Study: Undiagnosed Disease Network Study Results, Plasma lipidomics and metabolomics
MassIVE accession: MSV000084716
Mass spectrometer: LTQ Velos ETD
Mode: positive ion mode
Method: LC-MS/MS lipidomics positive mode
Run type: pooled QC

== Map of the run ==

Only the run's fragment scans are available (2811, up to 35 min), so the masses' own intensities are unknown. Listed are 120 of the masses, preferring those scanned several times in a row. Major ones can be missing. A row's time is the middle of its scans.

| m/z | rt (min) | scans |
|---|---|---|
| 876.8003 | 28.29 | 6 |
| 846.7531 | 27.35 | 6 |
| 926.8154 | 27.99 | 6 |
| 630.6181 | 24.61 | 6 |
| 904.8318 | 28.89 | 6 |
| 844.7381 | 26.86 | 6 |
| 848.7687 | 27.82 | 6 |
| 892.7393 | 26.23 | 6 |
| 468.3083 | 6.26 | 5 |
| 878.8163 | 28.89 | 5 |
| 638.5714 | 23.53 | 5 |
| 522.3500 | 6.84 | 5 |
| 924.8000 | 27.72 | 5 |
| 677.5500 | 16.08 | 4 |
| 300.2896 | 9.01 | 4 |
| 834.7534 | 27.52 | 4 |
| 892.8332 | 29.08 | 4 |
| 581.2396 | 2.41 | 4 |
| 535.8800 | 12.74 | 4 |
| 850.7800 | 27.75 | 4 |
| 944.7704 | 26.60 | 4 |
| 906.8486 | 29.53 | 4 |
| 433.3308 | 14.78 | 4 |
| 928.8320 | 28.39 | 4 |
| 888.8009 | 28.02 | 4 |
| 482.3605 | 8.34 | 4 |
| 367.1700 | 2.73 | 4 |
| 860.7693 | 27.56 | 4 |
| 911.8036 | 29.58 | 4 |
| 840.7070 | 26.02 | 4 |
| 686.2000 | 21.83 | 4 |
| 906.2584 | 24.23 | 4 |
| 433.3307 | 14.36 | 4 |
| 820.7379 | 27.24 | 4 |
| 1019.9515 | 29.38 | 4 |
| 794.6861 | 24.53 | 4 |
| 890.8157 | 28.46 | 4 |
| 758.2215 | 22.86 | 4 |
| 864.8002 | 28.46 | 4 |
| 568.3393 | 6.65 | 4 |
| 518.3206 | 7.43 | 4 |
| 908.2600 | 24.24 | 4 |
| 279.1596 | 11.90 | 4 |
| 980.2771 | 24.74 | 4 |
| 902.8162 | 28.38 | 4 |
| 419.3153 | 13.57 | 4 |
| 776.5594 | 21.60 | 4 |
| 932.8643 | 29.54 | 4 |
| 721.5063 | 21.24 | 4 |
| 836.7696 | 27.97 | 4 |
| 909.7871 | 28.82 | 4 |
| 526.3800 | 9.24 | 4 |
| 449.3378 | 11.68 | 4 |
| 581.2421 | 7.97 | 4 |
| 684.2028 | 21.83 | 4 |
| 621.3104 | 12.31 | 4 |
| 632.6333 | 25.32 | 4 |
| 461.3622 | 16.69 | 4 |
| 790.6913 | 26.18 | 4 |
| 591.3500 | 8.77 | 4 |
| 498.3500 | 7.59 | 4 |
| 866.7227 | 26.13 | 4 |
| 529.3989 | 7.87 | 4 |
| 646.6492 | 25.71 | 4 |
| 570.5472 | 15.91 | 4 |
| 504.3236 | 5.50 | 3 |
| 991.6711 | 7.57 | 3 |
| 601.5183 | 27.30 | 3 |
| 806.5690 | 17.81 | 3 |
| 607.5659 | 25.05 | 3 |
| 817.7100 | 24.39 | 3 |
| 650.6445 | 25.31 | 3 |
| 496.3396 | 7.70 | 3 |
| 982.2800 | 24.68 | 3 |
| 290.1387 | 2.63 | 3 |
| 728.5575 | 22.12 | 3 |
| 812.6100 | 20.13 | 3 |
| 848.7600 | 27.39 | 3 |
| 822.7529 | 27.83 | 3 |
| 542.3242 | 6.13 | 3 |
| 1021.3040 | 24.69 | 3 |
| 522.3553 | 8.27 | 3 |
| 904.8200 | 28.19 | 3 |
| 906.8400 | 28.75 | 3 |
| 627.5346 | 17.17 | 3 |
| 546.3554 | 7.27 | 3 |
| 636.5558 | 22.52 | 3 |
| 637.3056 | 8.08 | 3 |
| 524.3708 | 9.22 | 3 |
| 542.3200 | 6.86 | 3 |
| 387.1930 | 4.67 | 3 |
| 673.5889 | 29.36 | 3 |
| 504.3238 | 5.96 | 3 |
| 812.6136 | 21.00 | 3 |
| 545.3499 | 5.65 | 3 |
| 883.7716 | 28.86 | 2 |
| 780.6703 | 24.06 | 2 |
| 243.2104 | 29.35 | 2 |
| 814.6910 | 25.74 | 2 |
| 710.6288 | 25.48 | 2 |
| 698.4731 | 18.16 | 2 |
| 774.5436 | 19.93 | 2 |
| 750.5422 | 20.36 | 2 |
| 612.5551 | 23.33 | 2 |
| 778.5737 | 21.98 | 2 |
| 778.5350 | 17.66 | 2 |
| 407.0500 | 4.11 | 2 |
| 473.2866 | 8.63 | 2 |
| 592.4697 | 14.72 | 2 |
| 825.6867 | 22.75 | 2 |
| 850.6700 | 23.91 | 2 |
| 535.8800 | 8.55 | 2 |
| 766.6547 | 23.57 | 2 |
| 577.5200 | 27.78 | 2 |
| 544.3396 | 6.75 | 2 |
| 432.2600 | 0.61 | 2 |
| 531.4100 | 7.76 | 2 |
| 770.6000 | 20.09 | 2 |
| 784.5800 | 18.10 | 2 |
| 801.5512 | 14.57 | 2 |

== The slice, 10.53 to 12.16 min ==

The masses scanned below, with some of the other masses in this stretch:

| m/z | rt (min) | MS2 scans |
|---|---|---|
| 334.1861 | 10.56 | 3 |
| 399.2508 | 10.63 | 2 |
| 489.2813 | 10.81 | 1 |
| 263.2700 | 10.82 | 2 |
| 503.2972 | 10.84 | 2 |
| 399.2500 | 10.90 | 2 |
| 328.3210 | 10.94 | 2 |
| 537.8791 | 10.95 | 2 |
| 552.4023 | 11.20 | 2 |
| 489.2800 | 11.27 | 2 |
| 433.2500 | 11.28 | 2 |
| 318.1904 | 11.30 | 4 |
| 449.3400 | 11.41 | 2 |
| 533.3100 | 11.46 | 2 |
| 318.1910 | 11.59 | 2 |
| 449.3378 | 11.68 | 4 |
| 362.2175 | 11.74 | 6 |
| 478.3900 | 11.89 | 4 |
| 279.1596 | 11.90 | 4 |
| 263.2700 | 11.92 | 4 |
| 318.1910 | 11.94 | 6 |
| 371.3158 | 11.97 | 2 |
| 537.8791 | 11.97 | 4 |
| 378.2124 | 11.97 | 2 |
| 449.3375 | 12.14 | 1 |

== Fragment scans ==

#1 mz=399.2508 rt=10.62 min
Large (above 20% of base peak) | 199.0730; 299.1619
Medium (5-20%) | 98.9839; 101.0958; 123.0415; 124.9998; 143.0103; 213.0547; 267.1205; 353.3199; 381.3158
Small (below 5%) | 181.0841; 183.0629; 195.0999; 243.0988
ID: C18H39O7P, [M+H]+: Tri(butoxyethyl)phosphate or an isomer (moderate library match). CCCCOCCOP(=O)(OCCOCCCC)OCCOCCCC.
Peaks: m/z 98.9839 H4O4P+ | m/z 101.0958 C6H13O+ | m/z 124.9998 C2H6O4P+ | m/z 143.0103 C2H8O5P+ | m/z 199.0730 C6H16O5P+ | m/z 243.0988 C8H20O6P+ (C10H20O lost) | m/z 299.1619 C12H28O6P+ (C6H12O lost)

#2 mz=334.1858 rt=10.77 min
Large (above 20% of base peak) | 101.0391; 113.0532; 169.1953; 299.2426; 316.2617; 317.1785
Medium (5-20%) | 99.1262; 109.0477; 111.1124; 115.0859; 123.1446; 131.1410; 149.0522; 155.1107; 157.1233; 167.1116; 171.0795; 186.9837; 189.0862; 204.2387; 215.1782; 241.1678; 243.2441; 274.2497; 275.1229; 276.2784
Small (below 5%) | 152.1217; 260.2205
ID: Small ions: 101.0391 C8H5+. No confident formula. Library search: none.

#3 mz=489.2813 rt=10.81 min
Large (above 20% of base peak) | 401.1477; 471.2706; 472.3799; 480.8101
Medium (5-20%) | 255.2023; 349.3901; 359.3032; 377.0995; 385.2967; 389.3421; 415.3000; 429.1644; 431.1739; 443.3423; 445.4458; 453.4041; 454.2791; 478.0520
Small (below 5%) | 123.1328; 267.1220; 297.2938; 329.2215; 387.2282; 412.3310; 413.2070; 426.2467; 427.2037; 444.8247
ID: Ion formula probably C26H42NaO7+.

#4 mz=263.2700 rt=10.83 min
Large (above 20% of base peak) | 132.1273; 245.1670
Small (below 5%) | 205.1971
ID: Ion formula probably C14H35N2O2+. This scan alone may not settle the call. Some main peaks are unassigned, so the spectrum may be mixed.

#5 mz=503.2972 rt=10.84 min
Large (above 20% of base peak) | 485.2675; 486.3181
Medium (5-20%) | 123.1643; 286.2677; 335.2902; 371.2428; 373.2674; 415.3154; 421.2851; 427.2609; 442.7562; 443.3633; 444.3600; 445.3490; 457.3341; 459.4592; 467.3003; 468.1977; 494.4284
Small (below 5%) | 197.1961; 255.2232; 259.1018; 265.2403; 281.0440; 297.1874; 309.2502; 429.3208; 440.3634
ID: Ion formula probably C27H44NaO7+. This scan alone may not settle the call.

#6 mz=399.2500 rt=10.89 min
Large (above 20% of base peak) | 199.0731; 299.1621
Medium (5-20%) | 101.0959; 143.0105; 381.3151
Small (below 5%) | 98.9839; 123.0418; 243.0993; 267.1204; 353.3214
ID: [M+H]+ of C18H39O7P. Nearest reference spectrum Tri(butoxyethyl)phosphate, CCCCOCCOP(=O)(OCCOCCCC)OCCOCCCC; the fit is partial, so an isomer is as likely.
Peaks: m/z 98.9839 H4O4P+ | m/z 101.0959 C6H13O+ | m/z 143.0105 C2H8O5P+ | m/z 199.0731 C6H16O5P+ | m/z 243.0993 C8H20O6P+ (C10H20O lost) | m/z 299.1621 C12H28O6P+ (C6H12O lost)

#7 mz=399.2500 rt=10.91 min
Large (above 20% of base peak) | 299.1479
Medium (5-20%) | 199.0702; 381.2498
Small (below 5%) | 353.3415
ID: The ion is C18H40O7P+. This scan alone may not settle the call. Some main peaks are unassigned, so the spectrum may be mixed.

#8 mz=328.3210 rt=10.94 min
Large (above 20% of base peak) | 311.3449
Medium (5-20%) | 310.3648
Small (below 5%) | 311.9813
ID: The ion is C20H42NO2+. Some main peaks are unassigned, so the spectrum may be mixed.

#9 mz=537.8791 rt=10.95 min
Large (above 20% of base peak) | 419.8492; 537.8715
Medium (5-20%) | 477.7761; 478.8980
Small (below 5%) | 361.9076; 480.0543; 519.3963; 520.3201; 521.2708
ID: Reads as inorganic or metal-containing ion.

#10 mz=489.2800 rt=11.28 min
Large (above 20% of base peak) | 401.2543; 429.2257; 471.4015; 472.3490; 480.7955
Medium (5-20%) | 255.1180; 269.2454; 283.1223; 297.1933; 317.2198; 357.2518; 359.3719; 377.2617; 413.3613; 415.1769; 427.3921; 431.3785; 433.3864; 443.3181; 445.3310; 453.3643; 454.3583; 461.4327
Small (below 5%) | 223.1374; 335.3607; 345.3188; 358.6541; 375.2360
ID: Ion formula probably C26H42NaO7+. This scan alone may not settle the call.

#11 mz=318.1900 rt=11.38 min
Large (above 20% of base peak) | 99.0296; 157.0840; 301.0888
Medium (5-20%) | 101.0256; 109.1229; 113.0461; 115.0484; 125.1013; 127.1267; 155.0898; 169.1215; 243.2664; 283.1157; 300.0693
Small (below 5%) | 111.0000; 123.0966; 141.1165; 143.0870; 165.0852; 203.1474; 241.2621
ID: Ion formula probably C15H28NO6+. This scan alone may not settle the call. Some main peaks are unassigned, so the spectrum may be mixed.

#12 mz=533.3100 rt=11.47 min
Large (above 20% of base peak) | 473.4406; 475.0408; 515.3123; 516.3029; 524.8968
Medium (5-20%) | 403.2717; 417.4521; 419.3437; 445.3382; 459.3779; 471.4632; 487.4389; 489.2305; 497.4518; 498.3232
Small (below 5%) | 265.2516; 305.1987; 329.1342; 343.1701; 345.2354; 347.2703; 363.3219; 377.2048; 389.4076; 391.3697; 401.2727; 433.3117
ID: Ion formula probably C30H45O8+. This scan alone may not settle the call.

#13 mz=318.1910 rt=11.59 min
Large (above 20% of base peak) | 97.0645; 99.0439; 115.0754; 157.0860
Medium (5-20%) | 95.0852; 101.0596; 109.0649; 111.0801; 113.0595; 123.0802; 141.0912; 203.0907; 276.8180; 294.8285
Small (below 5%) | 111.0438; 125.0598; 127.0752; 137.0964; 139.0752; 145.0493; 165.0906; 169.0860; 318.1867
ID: Ion C15H28NO6+, likely [M+NH4]+ of C15H24O6; structure open.
Peaks: m/z 95.0852 C7H11+ | m/z 97.0645 C6H9O+ | m/z 99.0439 C5H7O2+ | m/z 101.0596 C5H9O2+ | m/z 109.0649 C7H9O+ | m/z 111.0438 C6H7O2+ | m/z 111.0801 C7H11O+ | m/z 113.0595 C6H9O2+ | m/z 115.0754 C6H11O2+ | m/z 123.0802 C8H11O+ (C7H17NO5 lost) | m/z 127.0752 C7H11O2+ (C8H17NO4 lost) | m/z 137.0964 C9H13O+ (C6H15NO5 lost) | m/z 139.0752 C8H11O2+ (C7H17NO4 lost) | m/z 141.0912 C8H13O2+ (C7H15NO4 lost) | m/z 157.0860 C8H13O3+ (C7H15NO3 lost) | m/z 203.0907 C9H15O5+ (C6H13NO lost)

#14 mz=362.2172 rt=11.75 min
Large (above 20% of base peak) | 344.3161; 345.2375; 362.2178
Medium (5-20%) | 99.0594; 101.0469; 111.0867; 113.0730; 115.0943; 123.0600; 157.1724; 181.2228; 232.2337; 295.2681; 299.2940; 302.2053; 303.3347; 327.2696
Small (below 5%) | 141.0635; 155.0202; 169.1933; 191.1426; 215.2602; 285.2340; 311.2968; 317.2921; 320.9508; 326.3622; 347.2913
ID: The ion is C17H32NO7+. This scan alone may not settle the call.

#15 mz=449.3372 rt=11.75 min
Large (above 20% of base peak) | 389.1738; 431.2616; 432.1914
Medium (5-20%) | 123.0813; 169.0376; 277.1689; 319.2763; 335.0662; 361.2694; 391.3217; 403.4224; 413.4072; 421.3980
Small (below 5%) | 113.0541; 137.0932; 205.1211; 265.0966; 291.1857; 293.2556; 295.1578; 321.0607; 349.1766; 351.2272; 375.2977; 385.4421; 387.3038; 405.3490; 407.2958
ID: The ion is C26H45N2O4+. This scan alone may not settle the call.

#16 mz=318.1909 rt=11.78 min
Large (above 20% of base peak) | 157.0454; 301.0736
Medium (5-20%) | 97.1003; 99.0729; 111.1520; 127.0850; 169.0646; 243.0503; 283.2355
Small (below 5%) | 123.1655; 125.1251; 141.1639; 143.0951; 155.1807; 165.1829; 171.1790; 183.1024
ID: The ion is C15H28NO6+. This scan alone may not settle the call. Some main peaks are unassigned, so the spectrum may be mixed.

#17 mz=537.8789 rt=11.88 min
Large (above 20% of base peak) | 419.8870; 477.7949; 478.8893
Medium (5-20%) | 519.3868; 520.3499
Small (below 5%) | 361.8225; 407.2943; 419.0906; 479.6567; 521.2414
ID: Reads as inorganic or metal-containing ion.

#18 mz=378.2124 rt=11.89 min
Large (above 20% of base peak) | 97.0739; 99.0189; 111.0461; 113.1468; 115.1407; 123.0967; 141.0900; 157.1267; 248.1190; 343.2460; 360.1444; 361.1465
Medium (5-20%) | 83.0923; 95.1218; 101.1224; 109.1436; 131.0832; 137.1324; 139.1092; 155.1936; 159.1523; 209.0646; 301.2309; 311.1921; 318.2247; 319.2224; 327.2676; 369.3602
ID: Small ions: 137.1324 C10H17+, 99.0189 C3H3N2O2+. No confident formula. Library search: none.

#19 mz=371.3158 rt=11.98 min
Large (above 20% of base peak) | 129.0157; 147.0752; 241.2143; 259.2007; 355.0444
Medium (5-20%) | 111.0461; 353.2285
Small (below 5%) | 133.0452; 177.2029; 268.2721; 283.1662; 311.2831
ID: The ion is C22H43O4+. This scan alone may not settle the call. Some main peaks are unassigned, so the spectrum may be mixed.

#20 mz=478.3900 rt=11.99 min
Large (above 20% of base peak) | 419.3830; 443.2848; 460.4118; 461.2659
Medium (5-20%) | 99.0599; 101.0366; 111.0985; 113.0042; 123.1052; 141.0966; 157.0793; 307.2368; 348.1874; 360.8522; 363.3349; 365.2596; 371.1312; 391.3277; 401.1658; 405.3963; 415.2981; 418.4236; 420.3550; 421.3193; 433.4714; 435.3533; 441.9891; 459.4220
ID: Ion formula probably C29H52NO4+. This scan alone may not settle the call. Some main peaks are unassigned, so the spectrum may be mixed.

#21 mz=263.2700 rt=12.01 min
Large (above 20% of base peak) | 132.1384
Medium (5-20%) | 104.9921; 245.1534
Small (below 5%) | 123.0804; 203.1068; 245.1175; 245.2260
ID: Ion formula probably C14H35N2O2+.
Peaks: m/z 132.1384 C7H18NO+ (C7H17NO lost)

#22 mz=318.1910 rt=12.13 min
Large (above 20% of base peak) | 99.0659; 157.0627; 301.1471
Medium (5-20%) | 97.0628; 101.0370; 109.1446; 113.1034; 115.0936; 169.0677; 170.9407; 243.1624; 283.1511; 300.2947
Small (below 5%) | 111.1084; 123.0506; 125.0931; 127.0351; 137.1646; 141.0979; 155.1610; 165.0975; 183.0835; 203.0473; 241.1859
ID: The ion is C15H28NO6+. This scan alone may not settle the call. Some main peaks are unassigned, so the spectrum may be mixed.

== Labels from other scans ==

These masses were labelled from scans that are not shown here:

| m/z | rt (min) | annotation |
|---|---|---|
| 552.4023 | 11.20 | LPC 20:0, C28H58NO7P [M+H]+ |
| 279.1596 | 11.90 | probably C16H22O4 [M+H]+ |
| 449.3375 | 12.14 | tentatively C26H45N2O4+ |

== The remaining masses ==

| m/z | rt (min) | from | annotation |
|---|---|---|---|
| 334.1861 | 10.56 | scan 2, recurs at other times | unknown (perhaps background, or a peak's tail) |
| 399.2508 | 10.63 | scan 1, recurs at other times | tentatively Tri(butoxyethyl)phosphate or an isomer, C18H39O7P [M+H]+, usually a lab contaminant (perhaps background, or a peak's tail) |
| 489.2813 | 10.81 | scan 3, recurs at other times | tentatively C26H42NaO7+ (perhaps background, or a peak's tail) |
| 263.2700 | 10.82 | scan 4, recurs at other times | tentatively C14H35N2O2+ (the spectrum may be mixed) (perhaps background, or a peak's tail) |
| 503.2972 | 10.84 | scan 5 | tentatively C27H44NaO7+ |
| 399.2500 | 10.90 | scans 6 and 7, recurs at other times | tentatively Tri(butoxyethyl)phosphate or an isomer, C18H39O7P [M+H]+, usually a lab contaminant (perhaps background, or a peak's tail) |
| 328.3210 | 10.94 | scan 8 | probably C20H42NO2+ (the spectrum may be mixed) |
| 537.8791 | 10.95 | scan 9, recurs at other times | probably an inorganic or metal-containing ion (perhaps background, or a peak's tail) |
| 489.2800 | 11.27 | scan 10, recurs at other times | tentatively C26H42NaO7+ (perhaps background, or a peak's tail) |
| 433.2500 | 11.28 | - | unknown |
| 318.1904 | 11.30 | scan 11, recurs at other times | tentatively C15H28NO6+ (the spectrum may be mixed) (perhaps background, or a peak's tail) |
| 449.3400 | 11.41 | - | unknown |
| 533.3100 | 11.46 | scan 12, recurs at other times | tentatively C30H45O8+ (perhaps background, or a peak's tail) |
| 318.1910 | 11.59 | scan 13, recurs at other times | probably C15H24O6 [M+NH4]+ (perhaps background, or a peak's tail) |
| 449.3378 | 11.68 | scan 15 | probably C26H45N2O4+ |
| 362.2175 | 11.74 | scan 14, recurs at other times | probably C17H32NO7+ (perhaps background, or a peak's tail) |
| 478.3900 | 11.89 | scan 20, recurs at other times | tentatively C29H52NO4+ (the spectrum may be mixed) (perhaps background, or a peak's tail) |
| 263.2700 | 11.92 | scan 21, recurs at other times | tentatively C14H35N2O2+ (perhaps background, or a peak's tail) |
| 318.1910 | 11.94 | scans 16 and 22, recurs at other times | probably C15H28NO6+ (the spectrum may be mixed) (perhaps background, or a peak's tail) |
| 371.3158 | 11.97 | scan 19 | probably C22H43O4+ (the spectrum may be mixed) |
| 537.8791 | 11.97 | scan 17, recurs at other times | probably an inorganic or metal-containing ion (perhaps background, or a peak's tail) |
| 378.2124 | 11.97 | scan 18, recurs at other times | unknown (perhaps background, or a peak's tail) |